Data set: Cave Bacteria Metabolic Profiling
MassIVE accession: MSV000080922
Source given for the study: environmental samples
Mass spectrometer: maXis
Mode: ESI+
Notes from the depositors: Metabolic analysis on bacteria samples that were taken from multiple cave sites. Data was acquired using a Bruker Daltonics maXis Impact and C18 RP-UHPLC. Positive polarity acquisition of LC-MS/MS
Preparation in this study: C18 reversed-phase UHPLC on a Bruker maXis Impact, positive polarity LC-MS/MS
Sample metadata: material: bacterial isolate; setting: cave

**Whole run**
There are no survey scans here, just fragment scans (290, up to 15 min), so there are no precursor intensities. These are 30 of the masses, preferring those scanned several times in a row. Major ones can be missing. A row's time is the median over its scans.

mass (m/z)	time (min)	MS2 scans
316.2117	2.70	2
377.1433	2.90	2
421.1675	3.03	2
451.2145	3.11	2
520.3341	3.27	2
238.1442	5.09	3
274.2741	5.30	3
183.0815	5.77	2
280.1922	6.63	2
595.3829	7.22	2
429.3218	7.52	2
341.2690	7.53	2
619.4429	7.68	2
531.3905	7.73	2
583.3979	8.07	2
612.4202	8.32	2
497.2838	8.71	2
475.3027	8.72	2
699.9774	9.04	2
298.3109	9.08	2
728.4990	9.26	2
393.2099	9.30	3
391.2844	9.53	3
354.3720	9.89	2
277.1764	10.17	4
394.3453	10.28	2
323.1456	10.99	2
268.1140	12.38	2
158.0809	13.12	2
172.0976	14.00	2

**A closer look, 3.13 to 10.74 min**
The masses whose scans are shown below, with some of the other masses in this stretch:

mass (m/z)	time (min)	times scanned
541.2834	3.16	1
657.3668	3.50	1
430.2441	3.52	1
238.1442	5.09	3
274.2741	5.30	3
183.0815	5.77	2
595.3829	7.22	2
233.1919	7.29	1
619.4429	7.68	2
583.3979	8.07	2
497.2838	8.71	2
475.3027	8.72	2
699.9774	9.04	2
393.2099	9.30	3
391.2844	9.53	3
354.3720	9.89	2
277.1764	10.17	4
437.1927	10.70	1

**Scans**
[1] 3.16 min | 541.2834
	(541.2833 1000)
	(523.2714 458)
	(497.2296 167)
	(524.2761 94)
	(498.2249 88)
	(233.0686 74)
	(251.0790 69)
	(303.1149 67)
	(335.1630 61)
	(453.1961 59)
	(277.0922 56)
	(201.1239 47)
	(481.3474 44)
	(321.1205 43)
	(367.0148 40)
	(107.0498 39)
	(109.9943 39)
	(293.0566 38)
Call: Neutral losses: H2O to 523.2714. Tentative formulas, best first: C29H41N4O4S+, score 0.11. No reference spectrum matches.

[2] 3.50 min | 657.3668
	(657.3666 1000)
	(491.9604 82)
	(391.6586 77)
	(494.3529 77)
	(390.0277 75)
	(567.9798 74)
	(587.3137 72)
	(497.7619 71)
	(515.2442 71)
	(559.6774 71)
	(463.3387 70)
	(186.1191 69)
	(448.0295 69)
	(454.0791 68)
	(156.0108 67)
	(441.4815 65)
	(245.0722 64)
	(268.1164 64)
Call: Ion formula probably C28H58NaO15+. Another ion of the same compound would help confirm this.

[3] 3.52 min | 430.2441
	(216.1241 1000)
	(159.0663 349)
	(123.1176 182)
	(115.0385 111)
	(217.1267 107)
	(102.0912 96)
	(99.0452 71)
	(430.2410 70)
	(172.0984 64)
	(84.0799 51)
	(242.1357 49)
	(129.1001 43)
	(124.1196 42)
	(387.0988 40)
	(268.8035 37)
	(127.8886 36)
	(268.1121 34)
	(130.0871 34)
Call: [M+H]+ of C21H35NO8, probably COC(=O)CCC(=O)OCCN1C(C)(C)CC(OC(=O)CCC(=O)OC)CC1(C)C. Confidence 0.75.
Structure candidates for C21H35NO8 [M+H]+, most likely first:
  COC(=O)CCC(=O)OCCN1C(C)(C)CC(OC(=O)CCC(=O)OC)CC1(C)C 0.75
  something else 0.25
Peak assignments:
  430.2410: C21H36NO8+ precursor
  216.1241: C10H18NO4+
  159.0663: C7H11O4+ (*CCOC(=O)CCC(=O)OC)
  123.1176: C9H15+
  115.0385: C5H7O3+ (*C(=O)CCC(=O)OC)
  102.0912: C5H12NO+
  99.0452: C5H7O2+
  84.0799: C5H10N+ tetrahydropyridinium (piperidine type)

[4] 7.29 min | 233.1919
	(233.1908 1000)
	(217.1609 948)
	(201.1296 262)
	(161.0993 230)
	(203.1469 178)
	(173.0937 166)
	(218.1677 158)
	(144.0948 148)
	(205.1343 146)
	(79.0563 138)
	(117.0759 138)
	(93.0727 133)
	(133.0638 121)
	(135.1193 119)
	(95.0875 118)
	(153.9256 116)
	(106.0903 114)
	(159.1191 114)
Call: Ion formula probably C16H25O+. The call may need more than this one scan. Much of the strong signal is not assigned to this ion.

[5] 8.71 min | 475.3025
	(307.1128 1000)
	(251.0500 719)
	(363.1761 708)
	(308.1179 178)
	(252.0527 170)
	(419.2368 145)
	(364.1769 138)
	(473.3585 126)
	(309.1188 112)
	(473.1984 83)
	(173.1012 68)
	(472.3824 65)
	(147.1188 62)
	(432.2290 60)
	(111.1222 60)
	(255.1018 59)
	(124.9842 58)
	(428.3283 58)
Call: [M+H]+ of C28H43O4P; best candidate, uncertain: bis(2,4-ditert-butylphenyl) hydrogen phosphate, CC(C)(C)c1ccc(OP(=O)(O)Oc2ccc(C(C)(C)C)cc2C(C)(C)C)c(C(C)(C)C)c1. This scan alone may not settle the call. Confidence 0.50.
Structure candidates for C28H43O4P [M+H]+, most likely first:
  bis(2,4-ditert-butylphenyl) hydrogen phosphate, CC(C)(C)c1ccc(OP(=O)(O)Oc2ccc(C(C)(C)C)cc2C(C)(C)C)c(C(C)(C)C)c1 0.50
  something else 0.50
Peak assignments:
  419.2368: C24H36O4P+ (loss of C4H8)
  363.1761: C20H28O4P+ (loss of C8H16)
  307.1128: C16H20O4P+ (loss of C12H24)
  147.1188: C11H15+

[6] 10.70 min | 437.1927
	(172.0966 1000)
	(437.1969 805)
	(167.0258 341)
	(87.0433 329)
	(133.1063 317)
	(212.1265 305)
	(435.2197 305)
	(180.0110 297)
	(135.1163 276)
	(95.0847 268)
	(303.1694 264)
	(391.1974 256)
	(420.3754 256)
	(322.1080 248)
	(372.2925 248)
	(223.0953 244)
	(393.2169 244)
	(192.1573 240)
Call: By mass alone: 87.0433 C4H7O2+. No formula scored well. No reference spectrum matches.

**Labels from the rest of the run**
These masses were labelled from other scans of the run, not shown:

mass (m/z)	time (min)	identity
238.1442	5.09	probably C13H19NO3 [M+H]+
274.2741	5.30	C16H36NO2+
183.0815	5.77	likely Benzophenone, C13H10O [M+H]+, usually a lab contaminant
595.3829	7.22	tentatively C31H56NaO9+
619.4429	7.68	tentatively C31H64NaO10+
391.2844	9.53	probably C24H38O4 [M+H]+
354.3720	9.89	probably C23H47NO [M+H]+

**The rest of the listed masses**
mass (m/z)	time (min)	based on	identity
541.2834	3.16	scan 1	unassigned
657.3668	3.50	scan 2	tentatively C28H58NaO15+
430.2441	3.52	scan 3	likely COC(=O)CCC(=O)OCCN1C(C)(C)CC(OC(=O)CCC(=O)OC)CC1(C)C, C21H35NO8 [M+H]+, usually a lab contaminant
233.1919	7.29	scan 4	tentatively C16H25O+ (the spectrum may be mixed)
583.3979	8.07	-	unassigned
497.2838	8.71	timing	probably [M+Na]+ of the molecule that gives 475.3027 (C28H43O4P), usually a lab contaminant
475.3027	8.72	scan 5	tentatively bis(2,4-ditert-butylphenyl) hydrogen phosphate, C28H43O4P [M+H]+, usually a lab contaminant
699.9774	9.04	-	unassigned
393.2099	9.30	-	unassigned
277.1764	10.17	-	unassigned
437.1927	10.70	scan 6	unassigned

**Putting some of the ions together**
- At 8.72 min, 2 masses probably come from one molecule, tentatively bis(2,4-ditert-butylphenyl) hydrogen phosphate (C28H43O4P), usually a lab contaminant: 475.3027 [M+H]+ and 497.2838 [M+Na]+.